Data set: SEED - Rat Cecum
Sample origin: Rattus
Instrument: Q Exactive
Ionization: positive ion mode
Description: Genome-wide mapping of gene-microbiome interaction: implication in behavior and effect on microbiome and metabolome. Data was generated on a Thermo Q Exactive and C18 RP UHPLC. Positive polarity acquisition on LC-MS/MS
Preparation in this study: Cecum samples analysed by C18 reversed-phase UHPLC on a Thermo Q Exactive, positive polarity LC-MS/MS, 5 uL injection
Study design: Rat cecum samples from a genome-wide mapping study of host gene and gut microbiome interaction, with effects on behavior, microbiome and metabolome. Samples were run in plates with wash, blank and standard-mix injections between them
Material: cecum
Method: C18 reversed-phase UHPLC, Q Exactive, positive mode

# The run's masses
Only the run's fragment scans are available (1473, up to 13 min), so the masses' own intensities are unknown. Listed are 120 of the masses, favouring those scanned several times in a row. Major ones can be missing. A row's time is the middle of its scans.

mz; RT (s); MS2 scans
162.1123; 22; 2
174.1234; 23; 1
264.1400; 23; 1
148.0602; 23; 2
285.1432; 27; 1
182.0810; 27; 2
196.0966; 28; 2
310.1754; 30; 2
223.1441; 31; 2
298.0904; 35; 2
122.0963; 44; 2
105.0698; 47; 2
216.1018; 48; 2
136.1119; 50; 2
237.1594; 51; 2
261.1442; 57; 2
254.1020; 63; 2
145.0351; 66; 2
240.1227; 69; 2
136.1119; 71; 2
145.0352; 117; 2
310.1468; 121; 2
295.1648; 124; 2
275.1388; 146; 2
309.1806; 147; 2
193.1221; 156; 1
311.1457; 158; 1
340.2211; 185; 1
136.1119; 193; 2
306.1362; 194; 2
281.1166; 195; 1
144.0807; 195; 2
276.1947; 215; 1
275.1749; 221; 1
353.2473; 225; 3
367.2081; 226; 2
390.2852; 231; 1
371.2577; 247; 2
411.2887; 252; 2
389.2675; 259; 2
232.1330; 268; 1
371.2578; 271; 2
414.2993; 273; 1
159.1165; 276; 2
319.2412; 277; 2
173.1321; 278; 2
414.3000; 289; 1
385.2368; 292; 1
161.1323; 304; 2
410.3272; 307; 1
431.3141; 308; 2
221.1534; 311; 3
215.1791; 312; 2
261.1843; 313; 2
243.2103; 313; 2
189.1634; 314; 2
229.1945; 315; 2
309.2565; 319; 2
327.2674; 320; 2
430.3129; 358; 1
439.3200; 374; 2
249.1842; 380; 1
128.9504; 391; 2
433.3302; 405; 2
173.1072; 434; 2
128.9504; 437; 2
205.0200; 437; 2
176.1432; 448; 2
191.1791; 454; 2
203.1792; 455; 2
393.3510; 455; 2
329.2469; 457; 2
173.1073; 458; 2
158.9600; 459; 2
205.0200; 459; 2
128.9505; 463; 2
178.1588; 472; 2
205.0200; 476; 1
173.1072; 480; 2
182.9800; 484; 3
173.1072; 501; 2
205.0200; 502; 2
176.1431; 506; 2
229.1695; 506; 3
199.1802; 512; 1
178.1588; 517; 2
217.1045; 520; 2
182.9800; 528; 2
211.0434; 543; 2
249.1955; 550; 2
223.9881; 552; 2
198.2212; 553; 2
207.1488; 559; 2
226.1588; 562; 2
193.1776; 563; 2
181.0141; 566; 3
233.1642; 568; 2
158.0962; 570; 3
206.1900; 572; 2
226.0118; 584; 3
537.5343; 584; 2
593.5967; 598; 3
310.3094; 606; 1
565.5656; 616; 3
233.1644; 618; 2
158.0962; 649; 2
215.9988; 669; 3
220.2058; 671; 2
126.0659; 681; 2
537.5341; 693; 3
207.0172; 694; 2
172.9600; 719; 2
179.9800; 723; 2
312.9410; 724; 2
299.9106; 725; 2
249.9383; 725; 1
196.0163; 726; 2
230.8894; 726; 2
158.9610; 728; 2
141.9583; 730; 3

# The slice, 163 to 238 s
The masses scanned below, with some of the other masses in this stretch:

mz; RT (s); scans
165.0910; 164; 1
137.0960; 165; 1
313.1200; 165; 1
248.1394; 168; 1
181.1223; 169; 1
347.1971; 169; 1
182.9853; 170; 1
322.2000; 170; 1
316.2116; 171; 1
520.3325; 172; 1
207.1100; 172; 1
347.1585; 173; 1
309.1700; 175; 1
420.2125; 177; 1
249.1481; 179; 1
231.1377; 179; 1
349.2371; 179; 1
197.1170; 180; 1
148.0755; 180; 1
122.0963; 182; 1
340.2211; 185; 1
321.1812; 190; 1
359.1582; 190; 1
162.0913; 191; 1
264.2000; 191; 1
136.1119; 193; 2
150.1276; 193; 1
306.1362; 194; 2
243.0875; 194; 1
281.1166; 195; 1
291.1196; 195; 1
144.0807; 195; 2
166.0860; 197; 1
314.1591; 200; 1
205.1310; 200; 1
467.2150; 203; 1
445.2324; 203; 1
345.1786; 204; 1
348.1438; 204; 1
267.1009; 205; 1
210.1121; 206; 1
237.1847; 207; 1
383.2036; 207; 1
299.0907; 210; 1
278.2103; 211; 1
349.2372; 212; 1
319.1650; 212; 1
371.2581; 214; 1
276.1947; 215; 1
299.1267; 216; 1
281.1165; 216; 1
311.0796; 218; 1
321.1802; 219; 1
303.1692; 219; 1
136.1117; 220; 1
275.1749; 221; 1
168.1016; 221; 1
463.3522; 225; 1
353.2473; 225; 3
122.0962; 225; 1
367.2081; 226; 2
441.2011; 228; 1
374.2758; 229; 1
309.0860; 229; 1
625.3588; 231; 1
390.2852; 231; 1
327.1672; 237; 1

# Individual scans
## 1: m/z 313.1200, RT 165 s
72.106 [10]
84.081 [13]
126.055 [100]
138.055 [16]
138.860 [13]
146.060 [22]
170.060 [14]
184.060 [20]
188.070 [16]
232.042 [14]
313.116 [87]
By mass alone: 138.055 C7H8NO2+, 126.055 C6H8NO2+.

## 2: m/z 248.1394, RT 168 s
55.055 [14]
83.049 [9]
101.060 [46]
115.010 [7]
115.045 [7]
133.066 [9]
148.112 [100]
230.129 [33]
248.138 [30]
Tentative composition C13H18N3O2+. This scan alone may not settle the call.
Candidates for C13H17N3O2 [M+H]+, with the chance of each: OC12ONC(c3ccccn3)C1N1CCC2CC1 0.18; Cc1[nH]nc2[nH]c(=O)cc(C3CCC(O)CC3)c12 0.07; not listed 0.75
Peaks: 248.138: C13H18N3O2+ precursor; 230.129: C13H16N3O+ loss of H2O; 148.112: C10H14N+; 101.060: C5H9O2+; 83.049: C5H7O+; 55.055: C4H7+

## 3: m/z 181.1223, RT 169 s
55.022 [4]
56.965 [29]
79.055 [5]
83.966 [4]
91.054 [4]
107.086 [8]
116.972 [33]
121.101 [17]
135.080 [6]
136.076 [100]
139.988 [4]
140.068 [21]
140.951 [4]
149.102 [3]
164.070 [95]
Tentative composition C11H17O2+. This scan alone may not settle the call. Much of the strong signal is not assigned to this ion.

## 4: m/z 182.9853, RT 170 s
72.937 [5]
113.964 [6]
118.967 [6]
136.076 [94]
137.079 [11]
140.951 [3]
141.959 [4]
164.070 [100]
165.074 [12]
Reads as inorganic or metal-containing ion. This scan alone may not settle the call.

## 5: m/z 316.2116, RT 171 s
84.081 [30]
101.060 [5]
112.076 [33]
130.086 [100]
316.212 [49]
Ion C16H30NO5+, likely [M+H]+ of C16H29NO5; structure open.
Peaks: 316.212: C16H30NO5+ precursor; 130.086: C6H12NO2+; 112.076: C6H10NO+; 101.060: C5H9O2+; 84.081: C5H10N+

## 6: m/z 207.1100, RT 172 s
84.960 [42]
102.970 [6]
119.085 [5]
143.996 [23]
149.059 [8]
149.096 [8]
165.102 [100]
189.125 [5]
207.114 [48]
Ion C11H15N2O2+, likely [M+H]+ of C11H14N2O2; structure open.
Peaks: 207.114: C11H15N2O2+ precursor; 165.102: C9H13N2O+ loss of C2H2O; 149.096: C10H13O+ loss of CH2N2O; 149.059: C9H9O2+ loss of C2H6N2; 119.085: C9H11+ loss of C2H4N2O2

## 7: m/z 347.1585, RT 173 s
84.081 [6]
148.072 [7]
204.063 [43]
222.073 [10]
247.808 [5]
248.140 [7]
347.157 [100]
Tentative composition C16H24N2NaO5+.
Peaks: 347.157: C16H24N2NaO5+ precursor; 248.140: C15H20O3+•; 222.073: C9H13NNaO4+; 204.063: C9H11NNaO3+; 148.072: C7H11NNaO+; 84.081: C5H10N+

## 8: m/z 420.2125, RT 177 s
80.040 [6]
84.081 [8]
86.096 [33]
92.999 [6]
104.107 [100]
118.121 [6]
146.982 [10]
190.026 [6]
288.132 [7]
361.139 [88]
Tentatively the lipid LPC 9:0 (C17H36NO7P, [M+Na]+).
Peaks: 361.139: C14H27NaO7P+ loss of C3H9N; 146.982: C2H5NaO4P+; 104.107: C5H14NO+; 86.096: C5H12N+; 84.081: C5H10N+

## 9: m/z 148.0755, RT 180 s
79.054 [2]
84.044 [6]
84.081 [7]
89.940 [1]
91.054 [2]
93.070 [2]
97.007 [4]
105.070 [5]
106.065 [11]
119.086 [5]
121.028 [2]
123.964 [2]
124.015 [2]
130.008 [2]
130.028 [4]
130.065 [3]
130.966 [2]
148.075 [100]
Composition C9H10NO+; not identified further.

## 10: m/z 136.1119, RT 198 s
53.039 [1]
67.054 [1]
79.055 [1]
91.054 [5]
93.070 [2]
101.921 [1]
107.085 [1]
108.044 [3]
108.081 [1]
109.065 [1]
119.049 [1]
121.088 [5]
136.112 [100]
Composition C9H14N+; not identified further.
Peaks: 136.112: C9H14N+ precursor; 121.088: C8H11N+•; 108.081: C7H10N+ loss of C2H4; 107.085: C8H11+ loss of CH3N; 93.070: C7H9+ loss of C2H5N; 91.054: C7H7+ loss of C2H7N; 79.055: C6H7+ loss of C3H7N; 67.054: C5H7+ loss of C4H7N; 53.039: C4H5+ loss of C5H9N

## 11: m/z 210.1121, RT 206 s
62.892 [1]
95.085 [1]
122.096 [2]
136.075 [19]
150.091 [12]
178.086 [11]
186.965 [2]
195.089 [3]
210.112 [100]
Ion C11H16NO3+, likely [M+H]+ of C11H15NO3; structure open.
Peaks: 210.112: C11H16NO3+ precursor; 195.089: C10H13NO3+•; 178.086: C10H12NO2+ loss of CH4O; 150.091: C9H12NO+ loss of C2H4O2; 136.075: C8H10NO+ loss of C3H6O2; 122.096: C8H12N+ loss of C3H4O3; 95.085: C7H11+

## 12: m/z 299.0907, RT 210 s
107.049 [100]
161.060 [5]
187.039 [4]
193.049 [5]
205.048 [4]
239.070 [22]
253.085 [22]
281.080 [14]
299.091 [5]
Composition C17H15O5+; not identified further.
Peaks: 299.091: C17H15O5+ precursor; 281.080: C17H13O4+ loss of H2O; 253.085: C16H13O3+ loss of CH2O2; 239.070: C15H11O3+ loss of C2H4O2; 205.048: C11H9O4+ loss of C6H6O; 193.049: C10H9O4+; 161.060: C10H9O2+; 107.049: C7H7O+

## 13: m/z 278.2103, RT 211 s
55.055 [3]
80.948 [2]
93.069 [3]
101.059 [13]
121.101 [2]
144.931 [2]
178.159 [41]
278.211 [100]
Composition C17H28NO2+; not identified further.
Peaks: 278.211: C17H28NO2+ precursor; 178.159: C12H20N+; 121.101: C9H13+; 101.059: C5H9O2+; 93.069: C7H9+; 55.055: C4H7+

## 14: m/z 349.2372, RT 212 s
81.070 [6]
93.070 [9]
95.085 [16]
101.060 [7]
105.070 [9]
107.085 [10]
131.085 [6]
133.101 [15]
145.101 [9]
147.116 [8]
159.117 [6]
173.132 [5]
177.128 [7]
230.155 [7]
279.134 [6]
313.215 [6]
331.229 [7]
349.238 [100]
Composition C21H33O4+; not identified further. Likely class: Steroids and steroid derivatives.
Peaks: 349.238: C21H33O4+ precursor; 313.215: C21H29O2+ loss of 2 H2O; 177.128: C12H17O+; 173.132: C13H17+; 159.117: C12H15+; 147.116: C11H15+; 145.101: C11H13+; 133.101: C10H13+; 131.085: C10H11+; 107.085: C8H11+; 105.070: C8H9+; 101.060: C5H9O2+; 95.085: C7H11+; 93.070: C7H9+; 81.070: C6H9+

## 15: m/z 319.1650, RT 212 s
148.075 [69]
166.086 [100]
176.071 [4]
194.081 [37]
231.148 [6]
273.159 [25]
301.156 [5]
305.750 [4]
Ion C17H23N2O4+, likely [M+H]+ of C17H22N2O4; structure open.
Peaks: 273.159: C16H21N2O2+ loss of CH2O2; 231.148: C14H19N2O+ loss of C3H4O3; 194.081: C10H12NO3+; 166.086: C9H12NO2+; 148.075: C9H10NO+

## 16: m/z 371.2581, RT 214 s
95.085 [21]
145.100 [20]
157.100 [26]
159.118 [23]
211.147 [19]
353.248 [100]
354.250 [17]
Composition C24H35O3+; not identified further. Likely class: Steroids and steroid derivatives.
Peaks: 353.248: C24H33O2+ loss of H2O; 211.147: C16H19+; 159.118: C12H15+; 157.100: C12H13+; 95.085: C7H11+

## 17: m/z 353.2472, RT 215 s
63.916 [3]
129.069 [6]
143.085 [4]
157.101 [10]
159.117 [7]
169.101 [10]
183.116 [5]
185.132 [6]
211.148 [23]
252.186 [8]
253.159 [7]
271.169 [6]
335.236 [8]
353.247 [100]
Tentative composition C24H33O2+.
Peaks: 353.247: C24H33O2+ precursor; 335.236: C24H31O+ loss of H2O; 271.169: C18H23O2+ loss of C6H10; 253.159: C18H21O+; 252.186: C19H24+•; 211.148: C16H19+; 185.132: C14H17+; 183.116: C14H15+; 169.101: C13H13+; 159.117: C12H15+; 157.101: C12H13+; 143.085: C11H11+; 129.069: C10H9+

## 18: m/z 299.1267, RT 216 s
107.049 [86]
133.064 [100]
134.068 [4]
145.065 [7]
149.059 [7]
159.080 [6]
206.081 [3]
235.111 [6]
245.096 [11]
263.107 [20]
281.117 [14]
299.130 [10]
[M+H]+ of Enterolactone (C18H18O4); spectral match. O=C1OCC(Cc2cccc(O)c2)C1Cc1cccc(O)c1.
Peaks: 299.130: C18H19O4+ precursor; 281.117: C18H17O3+ loss of H2O; 263.107: C18H15O2+ loss of 2 H2O; 245.096: C18H13O+ loss of 3 H2O; 235.111: C17H15O+ loss of CH2O2 + H2O; 159.080: C11H11O+; 149.059: C9H9O2+; 145.065: C10H9O+; 133.064: C9H9O+; 107.049: C7H7O+ from *Cc1cccc(O)c1

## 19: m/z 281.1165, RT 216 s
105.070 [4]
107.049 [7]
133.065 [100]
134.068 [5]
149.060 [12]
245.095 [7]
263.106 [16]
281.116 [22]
Appears at about the same time as scan 18, and the two masses fit one molecule, C18H18O4, as [M+H]+ there and [M+H-H2O]+ here. The ion is then C18H17O3+.
Peaks: 281.116: C18H17O3+ precursor; 263.106: C18H15O2+ loss of H2O; 245.095: C18H13O+ loss of 2 H2O; 149.060: C9H9O2+; 133.065: C9H9O+; 107.049: C7H7O+

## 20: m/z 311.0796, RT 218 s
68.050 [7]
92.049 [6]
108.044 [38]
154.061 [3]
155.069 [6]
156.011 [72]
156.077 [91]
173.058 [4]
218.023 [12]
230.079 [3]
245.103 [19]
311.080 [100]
C12H14N4O4S, seen as [M+H]+. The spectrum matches Sulfadimethoxine, COc1cc(NS(=O)(=O)c2ccc(N)cc2)nc(OC)n1 (MSI level 2). The isomer Sulfadoxine (COc1ncnc(NS(=O)(=O)c2ccc(N)cc2)c1OC) fits about as well. Class: Benzenoids > Benzene and substituted derivatives.
Peaks: 311.080: C12H15N4O4S+ precursor; 245.103: C12H13N4O2+ loss of H2O2S; 218.023: C6H8N3O4S+ loss of C6H7N; 156.077: C6H10N3O2+; 156.011: C6H6NO2S+; 154.061: C6H8N3O2+; 108.044: C6H6NO+; 92.049: C6H6N+

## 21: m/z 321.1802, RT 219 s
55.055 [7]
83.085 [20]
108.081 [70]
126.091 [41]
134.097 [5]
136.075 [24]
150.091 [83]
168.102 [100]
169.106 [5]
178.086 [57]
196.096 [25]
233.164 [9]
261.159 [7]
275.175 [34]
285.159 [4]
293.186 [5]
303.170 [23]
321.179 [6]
Ion C17H25N2O4+, likely [M+H]+ of C17H24N2O4; structure open.
Peaks: 321.179: C17H25N2O4+ precursor; 303.170: C17H23N2O3+ loss of H2O; 293.186: C16H25N2O3+ loss of CO; 285.159: C17H21N2O2+ loss of 2 H2O; 275.175: C16H23N2O2+ loss of CH2O2; 261.159: C15H21N2O2+ loss of C2H4O2; 233.164: C14H21N2O+ loss of C3H4O3; 196.096: C10H14NO3+; 178.086: C10H12NO2+; 168.102: C9H14NO2+; 150.091: C9H12NO+; 136.075: C8H10NO+; 134.097: C9H12N+; 126.091: C7H12NO+; 108.081: C7H10N+; 83.085: C6H11+; 55.055: C4H7+

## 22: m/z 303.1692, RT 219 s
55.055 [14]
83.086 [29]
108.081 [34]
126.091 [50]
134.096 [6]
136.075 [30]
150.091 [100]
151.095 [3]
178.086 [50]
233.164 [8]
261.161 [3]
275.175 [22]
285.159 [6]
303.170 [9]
Appears at about the same time as scan 21, and together they fit one molecule, C17H24N2O4, as [M+H]+ there and [M+H-H2O]+ here. So this ion is probably C17H23N2O3+.
Peaks: 303.170: C17H23N2O3+ precursor; 285.159: C17H21N2O2+ loss of H2O; 275.175: C16H23N2O2+ loss of CO; 233.164: C14H21N2O+ loss of C3H2O2; 178.086: C10H12NO2+; 150.091: C9H12NO+; 136.075: C8H10NO+; 134.096: C9H12N+; 126.091: C7H12NO+; 108.081: C7H10N+; 83.086: C6H11+; 55.055: C4H7+

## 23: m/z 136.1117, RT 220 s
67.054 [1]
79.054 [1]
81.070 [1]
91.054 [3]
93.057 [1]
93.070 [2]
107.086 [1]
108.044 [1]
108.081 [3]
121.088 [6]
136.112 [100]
Composition C9H14N+; not identified further.
Peaks: 136.112: C9H14N+ precursor; 121.088: C8H11N+•; 108.081: C7H10N+ loss of C2H4; 107.086: C8H11+ loss of CH3N; 93.070: C7H9+ loss of C2H5N; 91.054: C7H7+ loss of C2H7N; 81.070: C6H9+ loss of C3H5N; 79.054: C6H7+ loss of C3H7N; 67.054: C5H7+ loss of C4H7N

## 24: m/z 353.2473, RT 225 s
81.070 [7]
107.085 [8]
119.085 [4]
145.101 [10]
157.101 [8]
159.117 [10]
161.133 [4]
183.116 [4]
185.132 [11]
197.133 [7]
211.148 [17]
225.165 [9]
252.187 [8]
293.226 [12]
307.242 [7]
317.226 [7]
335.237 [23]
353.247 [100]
Composition C24H33O2+; not identified further.
Peaks: 353.247: C24H33O2+ precursor; 335.237: C24H31O+ loss of H2O; 317.226: C24H29+ loss of 2 H2O; 307.242: C23H31+ loss of CH2O2; 293.226: C22H29+ loss of C2H4O2; 252.187: C19H24+•; 211.148: C16H19+; 197.133: C15H17+; 185.132: C14H17+; 183.116: C14H15+; 161.133: C12H17+; 159.117: C12H15+; 157.101: C12H13+; 145.101: C11H13+; 119.085: C9H11+; 107.085: C8H11+; 81.070: C6H9+

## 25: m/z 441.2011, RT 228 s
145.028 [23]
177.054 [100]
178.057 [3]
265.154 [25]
Tentative: Diferuloyl putrescine (C24H28N2O6, [M+H]+), COc1cc(C=CC(=O)NCCCCNC(=O)C=Cc2ccc(O)c(OC)c2)ccc1O, or a close isomer. Belongs to Benzenoids / Phenols.
Peaks: 265.154: C14H21N2O3+; 177.054: C10H9O3+; 145.028: C9H5O2+

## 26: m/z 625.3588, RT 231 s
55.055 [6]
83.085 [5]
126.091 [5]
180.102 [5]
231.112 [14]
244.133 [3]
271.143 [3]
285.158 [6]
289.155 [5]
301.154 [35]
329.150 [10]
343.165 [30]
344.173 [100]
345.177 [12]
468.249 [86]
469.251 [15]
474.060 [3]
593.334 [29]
Ion C34H49N4O7+, likely [M+H]+ of C34H48N4O7; structure open.
Peaks: 593.334: C33H45N4O6+ loss of CH4O; 468.249: C26H34N3O5+; 344.173: C19H24N2O4+•; 343.165: C19H23N2O4+; 329.150: C18H21N2O4+; 301.154: C17H21N2O3+; 289.155: C16H21N2O3+; 285.158: C17H21N2O2+; 231.112: C13H15N2O2+; 180.102: C10H14NO2+; 126.091: C7H12NO+; 83.085: C6H11+; 55.055: C4H7+

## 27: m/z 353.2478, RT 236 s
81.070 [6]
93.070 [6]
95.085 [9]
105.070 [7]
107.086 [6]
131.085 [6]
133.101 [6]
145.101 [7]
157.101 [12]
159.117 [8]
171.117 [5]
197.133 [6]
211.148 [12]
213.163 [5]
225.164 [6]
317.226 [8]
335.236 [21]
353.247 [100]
Composition C24H33O2+; not identified further. Likely class: Steroids and steroid derivatives.
Peaks: 353.247: C24H33O2+ precursor; 335.236: C24H31O+ loss of H2O; 317.226: C24H29+ loss of 2 H2O; 225.164: C17H21+; 213.163: C16H21+; 211.148: C16H19+; 197.133: C15H17+; 171.117: C13H15+; 159.117: C12H15+; 157.101: C12H13+; 145.101: C11H13+; 133.101: C10H13+; 131.085: C10H11+; 107.086: C8H11+; 105.070: C8H9+; 95.085: C7H11+; 93.070: C7H9+; 81.070: C6H9+

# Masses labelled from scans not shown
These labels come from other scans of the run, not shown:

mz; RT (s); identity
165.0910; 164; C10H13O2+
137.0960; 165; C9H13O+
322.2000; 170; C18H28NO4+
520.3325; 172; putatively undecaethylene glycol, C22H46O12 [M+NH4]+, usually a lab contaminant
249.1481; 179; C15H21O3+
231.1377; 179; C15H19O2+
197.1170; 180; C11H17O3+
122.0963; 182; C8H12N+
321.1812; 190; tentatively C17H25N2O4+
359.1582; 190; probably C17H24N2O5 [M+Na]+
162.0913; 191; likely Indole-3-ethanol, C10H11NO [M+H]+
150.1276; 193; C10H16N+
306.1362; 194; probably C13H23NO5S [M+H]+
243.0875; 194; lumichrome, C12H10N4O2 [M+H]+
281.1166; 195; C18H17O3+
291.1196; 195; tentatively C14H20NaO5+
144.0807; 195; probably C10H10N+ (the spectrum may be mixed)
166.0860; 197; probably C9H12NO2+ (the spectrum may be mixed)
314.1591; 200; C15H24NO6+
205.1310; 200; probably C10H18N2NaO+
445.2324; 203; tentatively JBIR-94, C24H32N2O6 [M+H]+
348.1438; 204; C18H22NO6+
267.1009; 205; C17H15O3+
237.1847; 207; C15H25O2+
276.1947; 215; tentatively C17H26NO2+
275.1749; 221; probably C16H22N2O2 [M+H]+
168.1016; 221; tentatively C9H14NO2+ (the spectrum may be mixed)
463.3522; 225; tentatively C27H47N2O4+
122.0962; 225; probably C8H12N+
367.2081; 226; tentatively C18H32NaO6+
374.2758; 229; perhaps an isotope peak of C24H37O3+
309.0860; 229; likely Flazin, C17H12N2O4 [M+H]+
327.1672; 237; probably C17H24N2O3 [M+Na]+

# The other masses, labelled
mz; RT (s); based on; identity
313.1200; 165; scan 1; unassigned
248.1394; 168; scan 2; tentatively C13H18N3O2+
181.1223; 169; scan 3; tentatively C11H17O2+ (the spectrum may be mixed)
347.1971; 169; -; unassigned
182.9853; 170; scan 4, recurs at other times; probably an inorganic or metal-containing ion (perhaps background, or a peak's tail)
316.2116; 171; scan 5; probably C16H29NO5 [M+H]+
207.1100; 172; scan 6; probably C11H14N2O2 [M+H]+
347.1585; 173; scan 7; tentatively C16H24N2NaO5+
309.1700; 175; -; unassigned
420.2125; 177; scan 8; tentatively LPC 9:0, C17H36NO7P [M+Na]+, often an added standard
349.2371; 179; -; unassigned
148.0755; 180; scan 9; probably C9H10NO+
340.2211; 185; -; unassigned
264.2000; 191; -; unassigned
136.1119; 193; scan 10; C9H14N+
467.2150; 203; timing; probably [M+Na]+ of the molecule that gives 445.2324 (tentatively JBIR-94)
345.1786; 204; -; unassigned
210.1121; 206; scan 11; probably C11H15NO3 [M+H]+
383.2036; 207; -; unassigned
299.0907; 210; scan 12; C17H15O5+
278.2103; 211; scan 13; C17H28NO2+
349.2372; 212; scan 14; C21H33O4+
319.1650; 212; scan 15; probably C17H22N2O4 [M+H]+
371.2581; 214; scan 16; C24H35O3+
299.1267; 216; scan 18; putatively Enterolactone, C18H18O4 [M+H]+
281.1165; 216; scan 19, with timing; probably [M+H-H2O]+ of the molecule that gives 299.1267 (putatively Enterolactone)
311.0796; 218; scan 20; putatively Sulfadimethoxine or an isomer, C12H14N4O4S [M+H]+, often an added standard
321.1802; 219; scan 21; probably C17H24N2O4 [M+H]+
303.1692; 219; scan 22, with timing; probably [M+H-H2O]+ of the molecule that gives 321.1802 (C17H24N2O4)
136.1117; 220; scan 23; C9H14N+
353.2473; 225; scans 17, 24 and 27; tentatively C24H33O2+
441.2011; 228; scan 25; tentatively Diferuloyl putrescine or an isomer, C24H28N2O6 [M+H]+
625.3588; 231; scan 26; probably C34H48N4O7 [M+H]+
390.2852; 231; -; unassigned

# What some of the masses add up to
- At 203 s, 2 masses probably come from one molecule, tentatively JBIR-94 (C24H32N2O6): 445.2324 [M+H]+ and 467.2150 [M+Na]+.
- At 216 s, 2 masses probably come from one molecule, putatively Enterolactone (C18H18O4): 299.1267 [M+H]+ and 281.1165 [M+H-H2O]+.
- At 219 s, 2 masses probably come from one molecule, C17H24N2O4: 321.1802 [M+H]+ and 303.1692 [M+H-H2O]+.